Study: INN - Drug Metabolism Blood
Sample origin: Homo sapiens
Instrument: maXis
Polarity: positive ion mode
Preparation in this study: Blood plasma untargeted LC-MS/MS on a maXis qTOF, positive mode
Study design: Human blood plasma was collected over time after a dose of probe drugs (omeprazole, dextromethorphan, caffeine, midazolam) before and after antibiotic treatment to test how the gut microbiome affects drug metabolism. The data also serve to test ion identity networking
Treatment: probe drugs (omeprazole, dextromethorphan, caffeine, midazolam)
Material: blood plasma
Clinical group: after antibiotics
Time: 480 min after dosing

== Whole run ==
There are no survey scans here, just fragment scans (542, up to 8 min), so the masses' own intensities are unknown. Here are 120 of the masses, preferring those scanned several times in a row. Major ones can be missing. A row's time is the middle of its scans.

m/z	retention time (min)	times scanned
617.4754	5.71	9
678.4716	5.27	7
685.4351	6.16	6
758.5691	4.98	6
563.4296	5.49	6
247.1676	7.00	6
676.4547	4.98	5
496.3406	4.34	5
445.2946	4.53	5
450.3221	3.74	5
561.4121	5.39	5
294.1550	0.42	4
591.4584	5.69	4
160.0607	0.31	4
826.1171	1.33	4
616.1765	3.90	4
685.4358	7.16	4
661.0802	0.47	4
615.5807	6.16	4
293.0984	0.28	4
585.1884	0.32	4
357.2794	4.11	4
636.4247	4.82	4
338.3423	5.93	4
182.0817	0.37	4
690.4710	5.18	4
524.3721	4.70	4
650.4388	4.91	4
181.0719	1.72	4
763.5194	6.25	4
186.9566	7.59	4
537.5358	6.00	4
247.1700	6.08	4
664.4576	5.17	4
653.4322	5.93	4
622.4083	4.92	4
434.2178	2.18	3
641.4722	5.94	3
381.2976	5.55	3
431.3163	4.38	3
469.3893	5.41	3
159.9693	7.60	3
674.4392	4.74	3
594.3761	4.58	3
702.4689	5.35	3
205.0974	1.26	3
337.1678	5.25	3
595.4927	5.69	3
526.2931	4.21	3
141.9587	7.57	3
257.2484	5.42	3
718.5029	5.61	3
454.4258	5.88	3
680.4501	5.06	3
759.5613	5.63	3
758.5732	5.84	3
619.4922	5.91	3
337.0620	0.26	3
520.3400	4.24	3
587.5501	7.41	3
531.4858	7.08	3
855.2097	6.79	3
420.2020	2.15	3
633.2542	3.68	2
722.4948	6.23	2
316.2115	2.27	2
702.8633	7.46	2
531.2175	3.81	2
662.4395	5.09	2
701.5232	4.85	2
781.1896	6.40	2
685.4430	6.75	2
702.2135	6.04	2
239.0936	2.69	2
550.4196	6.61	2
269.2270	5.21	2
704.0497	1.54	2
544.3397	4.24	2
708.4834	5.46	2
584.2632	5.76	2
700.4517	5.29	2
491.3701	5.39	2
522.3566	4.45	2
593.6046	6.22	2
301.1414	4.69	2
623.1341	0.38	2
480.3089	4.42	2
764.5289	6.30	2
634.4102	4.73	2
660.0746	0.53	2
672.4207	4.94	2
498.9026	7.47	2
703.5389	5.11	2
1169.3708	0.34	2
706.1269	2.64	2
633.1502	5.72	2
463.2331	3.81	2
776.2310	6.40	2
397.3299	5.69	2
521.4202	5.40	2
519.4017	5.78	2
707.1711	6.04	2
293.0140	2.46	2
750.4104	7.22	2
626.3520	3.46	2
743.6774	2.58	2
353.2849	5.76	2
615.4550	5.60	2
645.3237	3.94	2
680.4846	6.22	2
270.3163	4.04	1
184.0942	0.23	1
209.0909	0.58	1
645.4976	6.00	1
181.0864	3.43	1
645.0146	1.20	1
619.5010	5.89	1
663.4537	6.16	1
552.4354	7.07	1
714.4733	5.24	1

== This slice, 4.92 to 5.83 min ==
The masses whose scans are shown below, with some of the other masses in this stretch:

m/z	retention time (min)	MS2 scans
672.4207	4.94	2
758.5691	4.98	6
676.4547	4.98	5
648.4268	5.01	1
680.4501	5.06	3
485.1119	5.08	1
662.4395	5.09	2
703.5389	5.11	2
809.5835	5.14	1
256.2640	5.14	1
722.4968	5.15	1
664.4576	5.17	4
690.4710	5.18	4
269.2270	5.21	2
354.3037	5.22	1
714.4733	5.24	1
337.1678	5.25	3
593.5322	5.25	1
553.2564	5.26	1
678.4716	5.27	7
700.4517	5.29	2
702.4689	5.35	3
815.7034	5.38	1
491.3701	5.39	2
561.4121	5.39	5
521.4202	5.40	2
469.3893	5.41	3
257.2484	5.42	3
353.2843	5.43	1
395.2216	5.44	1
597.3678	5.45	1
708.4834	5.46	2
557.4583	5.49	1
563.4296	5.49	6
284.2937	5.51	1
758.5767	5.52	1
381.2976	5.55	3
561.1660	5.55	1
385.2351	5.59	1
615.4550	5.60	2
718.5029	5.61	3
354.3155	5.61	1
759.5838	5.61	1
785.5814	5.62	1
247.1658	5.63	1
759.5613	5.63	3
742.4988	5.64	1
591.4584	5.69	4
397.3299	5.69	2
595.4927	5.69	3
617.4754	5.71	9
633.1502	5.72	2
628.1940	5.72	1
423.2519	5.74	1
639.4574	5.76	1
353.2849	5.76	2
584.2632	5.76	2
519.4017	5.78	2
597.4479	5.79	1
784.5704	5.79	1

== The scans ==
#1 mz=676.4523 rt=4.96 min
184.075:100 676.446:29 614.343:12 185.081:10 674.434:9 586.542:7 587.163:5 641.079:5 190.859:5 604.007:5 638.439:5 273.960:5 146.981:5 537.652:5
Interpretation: Tentative composition C35H67NO9P+.
Annotated peaks:
638.439: C32H65NO9P+

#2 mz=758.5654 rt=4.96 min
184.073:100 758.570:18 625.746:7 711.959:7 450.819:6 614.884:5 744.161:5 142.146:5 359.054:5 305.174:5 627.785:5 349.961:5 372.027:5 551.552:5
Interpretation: Likely formula C42H80NO8P ([M+H]+, ion C42H81NO8P+).
Annotated peaks:
758.570: precursor
551.552: C40H71+
305.174: C18H25O4+
184.073: C5H15NO4P+

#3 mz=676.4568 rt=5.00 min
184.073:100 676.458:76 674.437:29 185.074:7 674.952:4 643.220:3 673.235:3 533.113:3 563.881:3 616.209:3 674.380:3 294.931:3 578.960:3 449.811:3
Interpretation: Tentative composition C35H67NO9P+.
Annotated peaks:
676.458: precursor
184.073: C5H15NO4P+

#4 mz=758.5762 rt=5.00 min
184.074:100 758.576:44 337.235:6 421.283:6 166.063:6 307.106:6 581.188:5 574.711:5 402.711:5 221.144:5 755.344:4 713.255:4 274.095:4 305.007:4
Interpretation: Probably PC 34:2, C42H80NO8P, as [M+H]+. This scan alone may not settle the call.
Annotated peaks:
758.576: precursor
337.235: C20H33O4+
166.063: C5H13NO3P+

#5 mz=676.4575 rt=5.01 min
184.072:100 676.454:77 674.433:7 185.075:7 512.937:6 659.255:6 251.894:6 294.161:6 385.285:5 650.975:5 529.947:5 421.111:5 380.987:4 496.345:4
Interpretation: A weak lead: PS 29:0, C35H68NO10P, [M+H-H2O]+.
Annotated peaks:
676.454: precursor
385.285: C22H42O3P+
184.072: C5H15NO4P+

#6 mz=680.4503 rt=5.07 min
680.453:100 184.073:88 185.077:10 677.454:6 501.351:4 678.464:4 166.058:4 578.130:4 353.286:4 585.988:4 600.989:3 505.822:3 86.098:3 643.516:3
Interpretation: Tentative composition C34H67NO10P+. Likely class: Glycerophospholipids.
Annotated peaks:
680.453: precursor
184.073: C5H15NO4P+

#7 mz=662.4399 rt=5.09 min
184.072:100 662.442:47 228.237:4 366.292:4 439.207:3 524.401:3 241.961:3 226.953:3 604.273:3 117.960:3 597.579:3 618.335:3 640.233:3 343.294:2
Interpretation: Tentative composition C34H65NO9P+.
Annotated peaks:
662.442: precursor
184.072: C5H15NO4P+

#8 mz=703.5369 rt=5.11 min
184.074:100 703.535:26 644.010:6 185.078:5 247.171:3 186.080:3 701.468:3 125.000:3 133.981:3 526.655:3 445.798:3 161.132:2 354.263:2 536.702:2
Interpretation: Likely formula C38H75N2O7P ([M+H]+, ion C38H76N2O7P+).

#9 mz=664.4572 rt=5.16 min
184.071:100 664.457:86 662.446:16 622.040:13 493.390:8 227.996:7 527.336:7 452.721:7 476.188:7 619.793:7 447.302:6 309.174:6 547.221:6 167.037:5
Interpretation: Tentative composition C34H67NO9P+.
Annotated peaks:
664.457: precursor
527.336: C25H52O9P+
493.390: C30H53O5+

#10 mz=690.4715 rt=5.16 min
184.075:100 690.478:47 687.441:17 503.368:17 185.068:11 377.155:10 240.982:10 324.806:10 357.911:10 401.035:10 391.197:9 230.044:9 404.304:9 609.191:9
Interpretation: Probably PS 30:0, C36H70NO10P, as [M+H-H2O]+.
Annotated peaks:
690.478: precursor
404.304: C21H42NO6+

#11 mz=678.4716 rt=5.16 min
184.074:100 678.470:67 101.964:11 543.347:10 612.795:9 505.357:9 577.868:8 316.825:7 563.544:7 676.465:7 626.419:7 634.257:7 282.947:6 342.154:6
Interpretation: Tentative composition C35H69NO9P+.
Annotated peaks:
626.419: C34H61NO7P+

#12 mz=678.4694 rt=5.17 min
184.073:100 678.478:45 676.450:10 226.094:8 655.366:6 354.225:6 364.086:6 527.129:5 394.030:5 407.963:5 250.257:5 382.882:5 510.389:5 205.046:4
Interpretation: Likely formula C35H68NO9P ([M+H]+, ion C35H69NO9P+). Likely class: Glycerophospholipids. This scan alone may not settle the call.
Annotated peaks:
678.478: precursor
205.046: C4H14O7P+
184.073: C5H15NO4P+

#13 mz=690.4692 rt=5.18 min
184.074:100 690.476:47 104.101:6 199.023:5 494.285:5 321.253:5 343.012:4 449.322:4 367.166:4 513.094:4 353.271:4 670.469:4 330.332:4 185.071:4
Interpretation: A weak lead: PS 30:0, C36H70NO10P, [M+H-H2O]+.
Annotated peaks:
690.476: precursor
494.285: C23H45NO8P+
449.322: C27H45O5+
353.271: C21H37O4+
321.253: C17H38O3P+
199.023: C8H7O6+

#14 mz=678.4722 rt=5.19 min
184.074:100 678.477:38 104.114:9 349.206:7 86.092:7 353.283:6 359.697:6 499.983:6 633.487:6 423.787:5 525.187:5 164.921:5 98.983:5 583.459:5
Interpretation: Likely formula C35H68NO9P ([M+H]+, ion C35H69NO9P+). Likely class: Glycerophospholipids. This scan alone may not settle the call.
Annotated peaks:
678.477: precursor
98.983: H4O4P+

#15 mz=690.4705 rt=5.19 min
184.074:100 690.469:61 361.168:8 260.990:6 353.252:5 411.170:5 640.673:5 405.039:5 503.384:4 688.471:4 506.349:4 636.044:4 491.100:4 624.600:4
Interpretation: Probably PS 30:0, C36H70NO10P, as [M+H-H2O]+.
Annotated peaks:
690.469: precursor
503.384: C28H56O5P+

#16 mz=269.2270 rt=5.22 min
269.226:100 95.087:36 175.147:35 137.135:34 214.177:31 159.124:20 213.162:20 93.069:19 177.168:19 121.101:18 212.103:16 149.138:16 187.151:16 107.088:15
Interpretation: Tentative composition C20H29+.

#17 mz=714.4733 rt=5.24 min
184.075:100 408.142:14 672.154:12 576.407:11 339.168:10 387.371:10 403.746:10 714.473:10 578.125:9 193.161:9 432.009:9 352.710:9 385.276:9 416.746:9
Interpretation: Ranked ion formulas (unconfirmed): C45H64NO6+, score 0.12.

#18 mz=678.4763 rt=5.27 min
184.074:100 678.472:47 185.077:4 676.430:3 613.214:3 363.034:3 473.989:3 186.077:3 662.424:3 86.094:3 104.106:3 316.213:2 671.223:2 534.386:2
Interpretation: A weak lead: PC 27:1;O, C35H68NO9P, [M+H]+.

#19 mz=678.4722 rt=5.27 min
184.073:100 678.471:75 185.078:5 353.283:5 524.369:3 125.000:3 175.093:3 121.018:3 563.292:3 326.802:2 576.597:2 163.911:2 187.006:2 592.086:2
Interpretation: Likely formula C35H68NO9P ([M+H]+, ion C35H69NO9P+). Likely class: Glycerophospholipids.
Annotated peaks:
678.471: precursor
184.073: C5H15NO4P+

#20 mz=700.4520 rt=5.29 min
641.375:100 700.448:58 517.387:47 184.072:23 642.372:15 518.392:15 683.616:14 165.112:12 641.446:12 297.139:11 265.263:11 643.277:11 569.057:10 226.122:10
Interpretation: Comes out with scan 18, and together they fit one molecule, C35H68NO9P, as [M+H]+ there and [M+Na]+ here. Probably PS O-29:1, C35H68NO9P, as [M+Na]+. Another ion of the same compound would help confirm this.
Annotated peaks:
700.448: precursor
642.372: C31H58NNaO9P+
641.375: C32H59NaO9P+
165.112: C7H17O4+

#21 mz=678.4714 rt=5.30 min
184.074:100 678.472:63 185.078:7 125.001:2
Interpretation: Appears at about the same time as scan 20, and the two masses fit one molecule, C35H68NO9P, as [M+Na]+ there and [M+H]+ here. The ion is then C35H69NO9P+.

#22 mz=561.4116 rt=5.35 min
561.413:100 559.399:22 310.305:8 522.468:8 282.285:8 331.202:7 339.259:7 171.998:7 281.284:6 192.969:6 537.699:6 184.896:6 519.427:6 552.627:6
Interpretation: Tentative composition C32H58NaO6+. This scan alone may not settle the call.

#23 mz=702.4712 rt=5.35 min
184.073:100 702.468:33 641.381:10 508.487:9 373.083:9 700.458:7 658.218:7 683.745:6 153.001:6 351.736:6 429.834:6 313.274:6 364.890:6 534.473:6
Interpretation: Probably PS 31:1, C37H70NO10P, as [M+H-H2O]+.
Annotated peaks:
702.468: precursor
534.473: C30H64NO6+
508.487: C36H62N+
313.274: C19H37O3+
184.073: C5H15NO4P+

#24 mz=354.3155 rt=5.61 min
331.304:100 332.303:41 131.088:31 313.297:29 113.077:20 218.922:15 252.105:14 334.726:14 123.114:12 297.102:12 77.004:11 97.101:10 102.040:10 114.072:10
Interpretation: Small ions: 97.101 C7H13+.

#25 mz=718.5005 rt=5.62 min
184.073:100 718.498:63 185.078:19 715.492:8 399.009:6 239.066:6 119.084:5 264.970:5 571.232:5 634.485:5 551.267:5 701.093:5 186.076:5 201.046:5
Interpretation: Tentative composition C38H73NO9P+.
Annotated peaks:
718.498: precursor
239.066: C8H16O6P+
184.073: C5H15NO4P+
119.084: C9H11+

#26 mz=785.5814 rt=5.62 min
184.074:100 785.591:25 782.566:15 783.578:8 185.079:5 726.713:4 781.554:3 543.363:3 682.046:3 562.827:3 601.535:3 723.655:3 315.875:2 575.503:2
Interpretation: A weak lead: PC 36:3, C44H82NO8P, [M+H]+. What was isolated is the M+1 isotope of that ion.

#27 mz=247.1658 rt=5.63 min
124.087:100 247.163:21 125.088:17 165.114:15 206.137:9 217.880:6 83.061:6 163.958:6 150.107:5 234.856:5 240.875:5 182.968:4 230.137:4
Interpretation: The ion is C12H19N6+. This scan alone may not settle the call.
Annotated peaks:
165.114: C8H13N4+
124.087: C6H10N3+
83.061: C4H7N2+

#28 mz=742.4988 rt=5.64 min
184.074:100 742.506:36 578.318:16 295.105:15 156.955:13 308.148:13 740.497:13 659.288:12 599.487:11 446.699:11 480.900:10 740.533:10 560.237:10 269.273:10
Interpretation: Ranked ion formulas (unconfirmed): C40H73NO9P+, score 0.12.

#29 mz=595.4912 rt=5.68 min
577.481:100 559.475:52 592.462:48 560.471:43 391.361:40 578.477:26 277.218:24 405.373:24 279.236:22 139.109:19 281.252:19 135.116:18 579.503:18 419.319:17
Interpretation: Tentative composition C36H67O6+.

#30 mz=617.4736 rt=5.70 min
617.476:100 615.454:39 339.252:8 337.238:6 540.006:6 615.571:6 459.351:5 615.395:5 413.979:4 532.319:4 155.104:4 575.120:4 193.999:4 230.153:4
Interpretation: Tentative composition C36H66NaO6+. This scan alone may not settle the call.

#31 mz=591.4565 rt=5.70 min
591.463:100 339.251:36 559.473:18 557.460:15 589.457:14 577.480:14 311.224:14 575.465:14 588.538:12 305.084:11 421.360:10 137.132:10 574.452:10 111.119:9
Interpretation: Tentative composition C36H63O6+. This scan alone may not settle the call.

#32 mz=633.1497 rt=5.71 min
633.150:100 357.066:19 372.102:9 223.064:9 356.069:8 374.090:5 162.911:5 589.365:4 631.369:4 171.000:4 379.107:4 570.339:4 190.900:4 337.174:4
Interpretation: Tentative composition C27H30NaO16+. Another ion of the same compound would help confirm this.

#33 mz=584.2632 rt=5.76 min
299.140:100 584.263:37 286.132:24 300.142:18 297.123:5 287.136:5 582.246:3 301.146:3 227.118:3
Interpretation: Ranked ion formulas (unconfirmed): C35H38NO7+, score 0.12.

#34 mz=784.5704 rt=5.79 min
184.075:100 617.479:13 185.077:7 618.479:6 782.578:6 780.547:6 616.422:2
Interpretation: arachidonoyl monothiophosphatidylcholine, CCCCCC=CCC=CCC=CCC=CCCCC(=O)SC(COCCCCCCCCCCCCCCCC)COP(=O)(O)OCC[N+](C)(C)C or a close isomer (C44H83NO6PS, [M]+).

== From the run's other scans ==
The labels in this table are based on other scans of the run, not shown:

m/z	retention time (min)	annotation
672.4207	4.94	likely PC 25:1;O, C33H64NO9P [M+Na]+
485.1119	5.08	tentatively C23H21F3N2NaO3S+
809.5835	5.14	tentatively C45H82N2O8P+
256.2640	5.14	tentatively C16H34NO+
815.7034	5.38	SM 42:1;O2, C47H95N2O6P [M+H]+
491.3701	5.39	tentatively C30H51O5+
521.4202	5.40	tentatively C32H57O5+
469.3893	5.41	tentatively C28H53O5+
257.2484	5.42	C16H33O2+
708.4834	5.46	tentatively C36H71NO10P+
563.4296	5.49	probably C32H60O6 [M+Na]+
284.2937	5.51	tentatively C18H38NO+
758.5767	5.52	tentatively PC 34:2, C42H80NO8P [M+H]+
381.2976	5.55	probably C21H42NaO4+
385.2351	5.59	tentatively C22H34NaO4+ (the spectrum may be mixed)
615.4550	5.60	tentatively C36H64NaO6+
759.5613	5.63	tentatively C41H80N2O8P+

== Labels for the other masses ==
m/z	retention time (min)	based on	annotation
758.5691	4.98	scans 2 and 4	likely PC 34:2, C42H80NO8P [M+H]+
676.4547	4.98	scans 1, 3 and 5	tentatively PS 29:0, C35H68NO10P [M+H-H2O]+
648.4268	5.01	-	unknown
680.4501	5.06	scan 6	tentatively C34H67NO10P+
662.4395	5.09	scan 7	tentatively C34H65NO9P+
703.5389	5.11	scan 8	probably C38H75N2O7P [M+H]+
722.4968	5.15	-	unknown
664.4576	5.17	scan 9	tentatively C34H67NO9P+
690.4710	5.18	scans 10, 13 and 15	likely PS 30:0, C36H70NO10P [M+H-H2O]+
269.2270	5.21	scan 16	tentatively C20H29+
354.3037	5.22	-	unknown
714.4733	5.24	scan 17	unknown
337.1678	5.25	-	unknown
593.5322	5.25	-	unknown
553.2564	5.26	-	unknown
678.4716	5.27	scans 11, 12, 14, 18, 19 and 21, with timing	probably [M+H]+ of the molecule that gives 700.4517 (likely PS O-29:1)
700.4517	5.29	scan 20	likely PS O-29:1, C35H68NO9P [M+Na]+
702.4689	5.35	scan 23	likely PS 31:1, C37H70NO10P [M+H-H2O]+
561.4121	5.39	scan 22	tentatively C32H58NaO6+
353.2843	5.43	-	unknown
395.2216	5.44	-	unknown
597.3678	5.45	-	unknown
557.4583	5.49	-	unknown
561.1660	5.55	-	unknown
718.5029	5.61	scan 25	tentatively C38H73NO9P+
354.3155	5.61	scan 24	unknown
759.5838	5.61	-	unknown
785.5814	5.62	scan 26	perhaps an isotope peak of C44H83NO8P+
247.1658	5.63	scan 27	probably C12H19N6+
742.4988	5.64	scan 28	unknown
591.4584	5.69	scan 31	tentatively C36H63O6+
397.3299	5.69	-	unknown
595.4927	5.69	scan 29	tentatively C36H67O6+
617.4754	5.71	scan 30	tentatively C36H66NaO6+
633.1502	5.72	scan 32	tentatively C27H30NaO16+
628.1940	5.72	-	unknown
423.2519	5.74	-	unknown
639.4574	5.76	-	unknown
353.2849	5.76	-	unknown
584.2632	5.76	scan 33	unknown
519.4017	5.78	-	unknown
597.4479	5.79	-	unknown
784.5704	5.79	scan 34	arachidonoyl monothiophosphatidylcholine or an isomer, C44H83NO6PS [M]+

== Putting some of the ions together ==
- At 5.29 min, 2 masses probably come from one molecule, likely PS O-29:1 (C35H68NO9P): 700.4517 [M+Na]+ and 678.4716 [M+H]+.